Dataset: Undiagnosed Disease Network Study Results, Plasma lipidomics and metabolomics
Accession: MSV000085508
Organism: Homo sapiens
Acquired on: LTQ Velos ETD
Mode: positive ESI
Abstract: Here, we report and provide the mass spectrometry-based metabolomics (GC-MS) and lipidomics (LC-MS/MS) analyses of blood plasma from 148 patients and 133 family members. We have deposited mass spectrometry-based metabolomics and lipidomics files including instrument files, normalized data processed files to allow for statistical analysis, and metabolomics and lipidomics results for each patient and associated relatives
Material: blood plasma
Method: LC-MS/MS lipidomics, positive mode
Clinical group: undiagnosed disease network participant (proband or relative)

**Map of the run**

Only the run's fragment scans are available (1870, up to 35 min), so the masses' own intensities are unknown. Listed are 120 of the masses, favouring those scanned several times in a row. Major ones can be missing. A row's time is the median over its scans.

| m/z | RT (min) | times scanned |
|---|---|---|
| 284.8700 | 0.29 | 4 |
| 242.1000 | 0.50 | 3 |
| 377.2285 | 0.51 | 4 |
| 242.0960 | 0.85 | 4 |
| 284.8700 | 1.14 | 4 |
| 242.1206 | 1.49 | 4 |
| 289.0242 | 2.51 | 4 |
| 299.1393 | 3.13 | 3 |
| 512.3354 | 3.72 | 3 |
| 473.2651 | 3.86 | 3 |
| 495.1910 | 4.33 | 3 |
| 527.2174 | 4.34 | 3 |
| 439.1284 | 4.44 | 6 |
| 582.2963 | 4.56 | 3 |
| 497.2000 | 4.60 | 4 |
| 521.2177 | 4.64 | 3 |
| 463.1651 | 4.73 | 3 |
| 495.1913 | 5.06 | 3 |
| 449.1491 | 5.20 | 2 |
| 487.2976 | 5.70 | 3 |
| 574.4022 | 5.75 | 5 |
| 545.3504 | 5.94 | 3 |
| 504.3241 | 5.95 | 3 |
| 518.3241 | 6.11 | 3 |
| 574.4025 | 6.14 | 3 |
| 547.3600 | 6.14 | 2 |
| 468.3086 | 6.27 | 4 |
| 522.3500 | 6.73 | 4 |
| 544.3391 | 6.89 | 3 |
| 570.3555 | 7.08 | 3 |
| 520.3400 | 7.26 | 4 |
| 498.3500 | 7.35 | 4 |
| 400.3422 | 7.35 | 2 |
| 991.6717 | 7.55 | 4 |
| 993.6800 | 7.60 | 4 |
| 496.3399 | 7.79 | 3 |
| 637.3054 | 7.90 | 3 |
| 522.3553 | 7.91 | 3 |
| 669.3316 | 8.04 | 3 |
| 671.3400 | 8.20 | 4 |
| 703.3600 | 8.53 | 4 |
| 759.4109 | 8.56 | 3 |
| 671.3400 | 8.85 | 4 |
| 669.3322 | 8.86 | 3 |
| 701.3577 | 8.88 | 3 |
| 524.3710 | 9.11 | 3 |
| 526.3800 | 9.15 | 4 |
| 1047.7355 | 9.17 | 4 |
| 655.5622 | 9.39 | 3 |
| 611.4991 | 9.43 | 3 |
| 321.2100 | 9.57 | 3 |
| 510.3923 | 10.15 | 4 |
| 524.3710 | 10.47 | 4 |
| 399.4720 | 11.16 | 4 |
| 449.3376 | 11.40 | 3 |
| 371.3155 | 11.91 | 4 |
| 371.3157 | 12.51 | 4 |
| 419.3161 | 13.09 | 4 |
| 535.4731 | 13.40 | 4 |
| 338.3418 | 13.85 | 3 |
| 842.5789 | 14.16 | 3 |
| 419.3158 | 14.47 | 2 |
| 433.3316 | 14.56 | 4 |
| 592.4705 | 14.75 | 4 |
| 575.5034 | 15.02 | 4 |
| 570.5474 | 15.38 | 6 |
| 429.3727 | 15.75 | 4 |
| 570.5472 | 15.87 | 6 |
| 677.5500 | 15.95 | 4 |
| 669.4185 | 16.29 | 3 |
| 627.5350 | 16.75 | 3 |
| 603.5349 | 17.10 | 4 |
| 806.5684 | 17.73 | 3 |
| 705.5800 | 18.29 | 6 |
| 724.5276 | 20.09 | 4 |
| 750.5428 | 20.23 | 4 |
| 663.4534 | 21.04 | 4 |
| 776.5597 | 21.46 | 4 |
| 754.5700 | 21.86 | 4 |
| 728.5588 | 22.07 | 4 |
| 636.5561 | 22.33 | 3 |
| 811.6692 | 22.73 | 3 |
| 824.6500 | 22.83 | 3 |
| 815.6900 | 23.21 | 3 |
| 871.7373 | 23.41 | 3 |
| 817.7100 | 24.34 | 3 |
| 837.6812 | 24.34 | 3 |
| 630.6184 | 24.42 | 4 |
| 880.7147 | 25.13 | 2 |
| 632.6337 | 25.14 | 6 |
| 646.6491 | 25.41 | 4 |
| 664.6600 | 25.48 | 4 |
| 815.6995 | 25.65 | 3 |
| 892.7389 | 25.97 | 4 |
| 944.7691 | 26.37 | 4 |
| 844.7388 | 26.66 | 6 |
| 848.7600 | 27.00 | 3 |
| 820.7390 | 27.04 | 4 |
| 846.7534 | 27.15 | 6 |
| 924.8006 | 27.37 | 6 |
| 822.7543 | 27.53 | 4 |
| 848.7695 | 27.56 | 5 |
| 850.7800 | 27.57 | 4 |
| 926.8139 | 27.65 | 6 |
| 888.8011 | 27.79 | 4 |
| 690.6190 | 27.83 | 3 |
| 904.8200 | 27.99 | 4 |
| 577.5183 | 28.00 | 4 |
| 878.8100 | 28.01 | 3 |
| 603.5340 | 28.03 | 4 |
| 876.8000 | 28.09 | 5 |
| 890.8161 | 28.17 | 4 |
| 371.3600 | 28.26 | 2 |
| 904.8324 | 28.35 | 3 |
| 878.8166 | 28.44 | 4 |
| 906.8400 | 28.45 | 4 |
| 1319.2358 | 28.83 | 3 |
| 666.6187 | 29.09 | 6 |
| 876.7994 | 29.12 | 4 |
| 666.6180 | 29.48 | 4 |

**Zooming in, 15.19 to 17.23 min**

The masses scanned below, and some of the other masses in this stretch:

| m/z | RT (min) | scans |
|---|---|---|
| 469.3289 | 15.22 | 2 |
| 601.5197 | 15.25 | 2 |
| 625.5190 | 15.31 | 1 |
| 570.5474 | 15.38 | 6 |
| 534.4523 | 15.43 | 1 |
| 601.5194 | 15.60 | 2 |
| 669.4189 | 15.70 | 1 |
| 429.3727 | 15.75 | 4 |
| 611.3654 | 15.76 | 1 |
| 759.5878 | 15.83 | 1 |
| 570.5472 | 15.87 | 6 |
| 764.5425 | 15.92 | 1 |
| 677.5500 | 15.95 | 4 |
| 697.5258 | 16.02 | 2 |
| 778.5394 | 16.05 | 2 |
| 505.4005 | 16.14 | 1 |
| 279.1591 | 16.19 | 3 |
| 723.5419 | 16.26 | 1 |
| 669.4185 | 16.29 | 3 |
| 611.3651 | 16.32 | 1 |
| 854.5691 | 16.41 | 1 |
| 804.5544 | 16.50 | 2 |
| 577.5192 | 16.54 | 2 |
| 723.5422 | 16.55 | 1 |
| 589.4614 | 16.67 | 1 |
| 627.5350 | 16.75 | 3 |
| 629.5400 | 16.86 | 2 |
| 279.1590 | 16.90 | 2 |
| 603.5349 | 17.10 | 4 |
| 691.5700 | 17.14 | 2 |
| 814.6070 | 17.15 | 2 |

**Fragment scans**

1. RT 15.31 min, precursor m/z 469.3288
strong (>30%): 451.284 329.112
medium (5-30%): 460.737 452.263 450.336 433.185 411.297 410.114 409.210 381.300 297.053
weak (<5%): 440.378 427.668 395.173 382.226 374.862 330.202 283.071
Best ion formula, uncertain: C28H46NaO4+. Another ion of the same compound would help confirm this.

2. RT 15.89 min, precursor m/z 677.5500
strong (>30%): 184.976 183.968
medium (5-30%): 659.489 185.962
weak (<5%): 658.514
Likely inorganic or metal-containing ion.

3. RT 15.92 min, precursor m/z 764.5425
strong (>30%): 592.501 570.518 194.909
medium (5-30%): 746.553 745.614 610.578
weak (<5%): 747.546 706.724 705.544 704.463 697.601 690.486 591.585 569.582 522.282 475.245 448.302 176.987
Best ion formula, uncertain: C40H79NO10P+. This scan alone may not settle the call.

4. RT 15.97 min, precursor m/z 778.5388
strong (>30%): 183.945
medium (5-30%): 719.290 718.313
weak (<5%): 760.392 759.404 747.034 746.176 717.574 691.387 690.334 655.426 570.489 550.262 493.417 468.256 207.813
Best ion formula, uncertain: C44H77NO8P+. Some main peaks are unassigned, so the spectrum may be mixed.

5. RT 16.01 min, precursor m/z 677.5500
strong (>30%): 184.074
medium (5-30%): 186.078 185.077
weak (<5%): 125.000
Likely inorganic or metal-containing ion. This scan alone may not settle the call.

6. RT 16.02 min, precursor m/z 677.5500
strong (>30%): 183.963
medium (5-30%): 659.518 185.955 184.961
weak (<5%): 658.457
Likely inorganic or metal-containing ion. This scan alone may not settle the call.

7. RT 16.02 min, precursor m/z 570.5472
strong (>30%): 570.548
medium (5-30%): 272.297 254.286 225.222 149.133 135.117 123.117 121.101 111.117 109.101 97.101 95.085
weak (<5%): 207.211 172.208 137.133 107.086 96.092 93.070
Low-mass fragments fit 149.133 C11H17+, 137.133 C10H17+, 135.117 C10H15+, 123.117 C9H15+, 121.101 C9H13+, 111.117 C8H15+, 109.101 C8H13+, 107.086 C8H11+, 97.101 C7H13+, 95.085 C7H11+, 93.070 C7H9+. Formula: undetermined. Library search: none.

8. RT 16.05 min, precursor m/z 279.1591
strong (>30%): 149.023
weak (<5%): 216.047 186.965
Ion C16H23O4+, likely [M+H]+ of C16H22O4; structure open.
Chance of each structure for C16H22O4 [M+H]+: Dibutyl phthalate, CCCCOC(=O)c1ccccc1C(=O)OCCCC 0.27; Diisobutyl phthalate, CC(C)COC(=O)c1ccccc1C(=O)OCC(C)C 0.07; Octyl hydrogen phthalate, CCCCCCCCOC(=O)c1ccccc1C(=O)O 0.06; other 0.60
Assigned peaks: 149.023 C8H5O3+

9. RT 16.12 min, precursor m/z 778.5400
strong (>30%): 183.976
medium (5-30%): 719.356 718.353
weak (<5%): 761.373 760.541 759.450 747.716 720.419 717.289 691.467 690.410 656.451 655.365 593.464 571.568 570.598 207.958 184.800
Best ion formula, uncertain: C44H77NO8P+. This scan alone may not settle the call.

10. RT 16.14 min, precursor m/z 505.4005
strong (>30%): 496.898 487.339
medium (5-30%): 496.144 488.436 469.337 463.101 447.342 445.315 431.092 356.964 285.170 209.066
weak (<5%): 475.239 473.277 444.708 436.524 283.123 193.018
Composition C30H53N2O4+; not identified further. This scan alone may not settle the call. Some main peaks are unassigned, so the spectrum may be mixed.

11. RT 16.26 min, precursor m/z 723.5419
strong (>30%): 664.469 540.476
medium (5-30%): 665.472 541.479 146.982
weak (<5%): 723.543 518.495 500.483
A weak lead: SM 34:2;O2, C39H77N2O6P, [M+Na]+.
Assigned peaks: 146.982 C2H5NaO4P+; 664.469 C36H68NNaO6P+ (C3H9N lost); 723.543 C39H77N2NaO6P+ precursor

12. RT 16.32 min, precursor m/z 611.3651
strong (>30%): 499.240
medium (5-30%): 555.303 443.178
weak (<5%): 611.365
Best ion formula, uncertain: C40H52O3P+. Likely class: Benzene and substituted derivatives.
Chance of each structure for C40H51O3P [M+H]+: CC(C)(C)c1ccc(OP(Oc2ccc(-c3ccccc3)cc2)Oc2ccc(C(C)(C)C)cc2C(C)(C)C)c(C(C)(C)C)c1 (in silico) 0.10; other 0.90
Assigned peaks: 443.178 C28H28O3P+; 499.240 C32H36O3P+; 555.303 C36H44O3P+ (C4H8 lost); 611.365 C40H52O3P+ precursor

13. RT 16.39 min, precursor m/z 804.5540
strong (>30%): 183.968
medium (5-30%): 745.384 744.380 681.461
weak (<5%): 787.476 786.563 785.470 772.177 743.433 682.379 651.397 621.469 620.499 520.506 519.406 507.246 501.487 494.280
Best ion formula, uncertain: C46H79NO8P+. This scan alone may not settle the call. Some main peaks are unassigned, so the spectrum may be mixed.

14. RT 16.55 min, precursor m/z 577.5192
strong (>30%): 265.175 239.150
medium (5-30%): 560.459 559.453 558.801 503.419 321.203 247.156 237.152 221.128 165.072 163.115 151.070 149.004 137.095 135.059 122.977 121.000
Composition C37H69O4+; not identified further. This scan alone may not settle the call. Some main peaks are unassigned, so the spectrum may be mixed.

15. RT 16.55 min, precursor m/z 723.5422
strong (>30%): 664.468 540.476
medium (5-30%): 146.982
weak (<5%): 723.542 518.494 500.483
A weak lead: SM 34:2;O2, C39H77N2O6P, [M+Na]+.
Assigned peaks: 146.982 C2H5NaO4P+; 664.468 C36H68NNaO6P+ (C3H9N lost); 723.542 C39H77N2NaO6P+ precursor

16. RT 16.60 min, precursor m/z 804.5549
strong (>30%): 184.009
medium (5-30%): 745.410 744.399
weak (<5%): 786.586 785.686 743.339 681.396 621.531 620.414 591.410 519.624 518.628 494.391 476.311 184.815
Composition C46H79NO8P+; not identified further. This scan alone may not settle the call.

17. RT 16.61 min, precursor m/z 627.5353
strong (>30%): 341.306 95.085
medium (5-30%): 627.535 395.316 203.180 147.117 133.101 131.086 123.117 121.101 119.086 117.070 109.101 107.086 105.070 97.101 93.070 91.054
Best ion formula, uncertain: C41H71O4+.
Assigned peaks: 91.054 C7H7+; 93.070 C7H9+; 95.085 C7H11+; 97.101 C7H13+; 105.070 C8H9+; 107.086 C8H11+; 109.101 C8H13+; 117.070 C9H9+; 119.086 C9H11+; 121.101 C9H13+; 123.117 C9H15+; 131.086 C10H11+; 133.101 C10H13+; 147.117 C11H15+; 203.180 C15H23+; 341.306 C21H41O3+; 395.316 C24H43O4+; 627.535 C41H71O4+ precursor

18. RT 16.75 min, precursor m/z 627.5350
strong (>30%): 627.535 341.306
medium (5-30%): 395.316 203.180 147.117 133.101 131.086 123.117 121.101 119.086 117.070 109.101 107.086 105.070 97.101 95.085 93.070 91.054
Best ion formula, uncertain: C41H71O4+.
Assigned peaks: 91.054 C7H7+; 93.070 C7H9+; 95.085 C7H11+; 97.101 C7H13+; 105.070 C8H9+; 107.086 C8H11+; 109.101 C8H13+; 117.070 C9H9+; 119.086 C9H11+; 121.101 C9H13+; 123.117 C9H15+; 131.086 C10H11+; 133.101 C10H13+; 147.117 C11H15+; 203.180 C15H23+; 341.306 C21H41O3+; 395.316 C24H43O4+; 627.535 C41H71O4+ precursor

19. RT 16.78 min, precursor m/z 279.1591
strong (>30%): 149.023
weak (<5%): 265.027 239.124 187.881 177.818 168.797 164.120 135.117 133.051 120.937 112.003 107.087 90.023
Ion C16H23O4+, likely [M+H]+ of C16H22O4; structure open. Likely class: Benzene and substituted derivatives.
Chance of each structure for C16H22O4 [M+H]+: Dibutyl phthalate, CCCCOC(=O)c1ccccc1C(=O)OCCCC 0.23; Diisobutyl phthalate, CC(C)COC(=O)c1ccccc1C(=O)OCC(C)C 0.09; Octyl hydrogen phthalate, CCCCCCCCOC(=O)c1ccccc1C(=O)O 0.06; other 0.62
Assigned peaks: 149.023 C8H5O3+

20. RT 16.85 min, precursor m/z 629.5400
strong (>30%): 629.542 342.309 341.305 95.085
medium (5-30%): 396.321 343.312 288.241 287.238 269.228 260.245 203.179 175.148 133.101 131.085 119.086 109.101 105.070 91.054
Best ion formula, uncertain: C41H71O4+. What was isolated is the M+2 isotope of that ion.

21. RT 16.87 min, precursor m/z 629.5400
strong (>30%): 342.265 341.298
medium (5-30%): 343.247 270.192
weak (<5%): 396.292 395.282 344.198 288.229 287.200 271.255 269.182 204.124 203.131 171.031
Best ion formula, uncertain: C41H71O4+. What was isolated is the M+2 isotope of that ion.

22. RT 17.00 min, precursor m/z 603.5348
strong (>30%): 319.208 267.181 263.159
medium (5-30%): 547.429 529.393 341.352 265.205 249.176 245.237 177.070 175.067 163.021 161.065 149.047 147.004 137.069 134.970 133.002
Best ion formula, uncertain: C39H71O4+. This scan alone may not settle the call. Some main peaks are unassigned, so the spectrum may be mixed.

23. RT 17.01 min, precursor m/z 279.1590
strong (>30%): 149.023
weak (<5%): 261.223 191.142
Ion C16H23O4+, likely [M+H]+ of C16H22O4; structure open. Likely class: Benzene and substituted derivatives.
Chance of each structure for C16H22O4 [M+H]+: Dibutyl phthalate, CCCCOC(=O)c1ccccc1C(=O)OCCCC 0.27; Diisobutyl phthalate, CC(C)COC(=O)c1ccccc1C(=O)OCC(C)C 0.06; Octyl hydrogen phthalate, CCCCCCCCOC(=O)c1ccccc1C(=O)O 0.06; other 0.61
Assigned peaks: 149.023 C8H5O3+

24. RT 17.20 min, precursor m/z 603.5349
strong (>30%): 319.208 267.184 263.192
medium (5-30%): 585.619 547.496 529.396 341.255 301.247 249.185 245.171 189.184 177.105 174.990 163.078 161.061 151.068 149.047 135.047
Best ion formula, uncertain: C39H71O4+. Some main peaks are unassigned, so the spectrum may be mixed.

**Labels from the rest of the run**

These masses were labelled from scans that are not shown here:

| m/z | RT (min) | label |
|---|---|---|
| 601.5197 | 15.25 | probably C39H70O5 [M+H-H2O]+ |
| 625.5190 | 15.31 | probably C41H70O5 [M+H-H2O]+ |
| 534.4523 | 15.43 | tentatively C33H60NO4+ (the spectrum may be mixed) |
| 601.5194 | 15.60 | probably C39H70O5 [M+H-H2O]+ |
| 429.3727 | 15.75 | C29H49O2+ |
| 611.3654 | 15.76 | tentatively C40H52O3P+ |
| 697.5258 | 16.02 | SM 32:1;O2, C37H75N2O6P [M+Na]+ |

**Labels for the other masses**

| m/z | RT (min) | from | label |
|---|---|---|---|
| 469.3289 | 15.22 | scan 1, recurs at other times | tentatively C28H46NaO4+ (perhaps background, or a peak's tail) |
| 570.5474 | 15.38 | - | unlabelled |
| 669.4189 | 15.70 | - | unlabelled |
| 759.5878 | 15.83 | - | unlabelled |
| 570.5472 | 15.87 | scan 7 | unlabelled |
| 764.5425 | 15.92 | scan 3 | tentatively C40H79NO10P+ |
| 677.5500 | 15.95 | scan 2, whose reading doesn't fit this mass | unlabelled |
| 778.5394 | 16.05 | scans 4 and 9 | tentatively C44H77NO8P+ (the spectrum may be mixed) |
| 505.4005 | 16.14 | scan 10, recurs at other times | probably C30H53N2O4+ (the spectrum may be mixed) (perhaps background, or a peak's tail) |
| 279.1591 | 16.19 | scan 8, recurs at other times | probably C16H22O4 [M+H]+ (perhaps background, or a peak's tail) |
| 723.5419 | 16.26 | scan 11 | tentatively SM 34:2;O2, C39H77N2O6P [M+Na]+ |
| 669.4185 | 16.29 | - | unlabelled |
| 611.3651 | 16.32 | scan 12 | tentatively C40H52O3P+ |
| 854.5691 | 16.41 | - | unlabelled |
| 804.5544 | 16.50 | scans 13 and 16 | tentatively C46H79NO8P+ (the spectrum may be mixed) |
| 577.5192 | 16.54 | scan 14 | probably C37H69O4+ (the spectrum may be mixed) |
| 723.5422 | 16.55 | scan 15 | tentatively SM 34:2;O2, C39H77N2O6P [M+Na]+ |
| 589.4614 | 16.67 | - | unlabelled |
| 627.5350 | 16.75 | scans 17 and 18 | tentatively C41H71O4+ |
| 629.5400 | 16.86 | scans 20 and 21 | perhaps an isotope peak of C41H71O4+ |
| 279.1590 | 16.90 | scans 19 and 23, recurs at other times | probably C16H22O4 [M+H]+ (perhaps background, or a peak's tail) |
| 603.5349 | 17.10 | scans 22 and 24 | tentatively C39H71O4+ (the spectrum may be mixed) |
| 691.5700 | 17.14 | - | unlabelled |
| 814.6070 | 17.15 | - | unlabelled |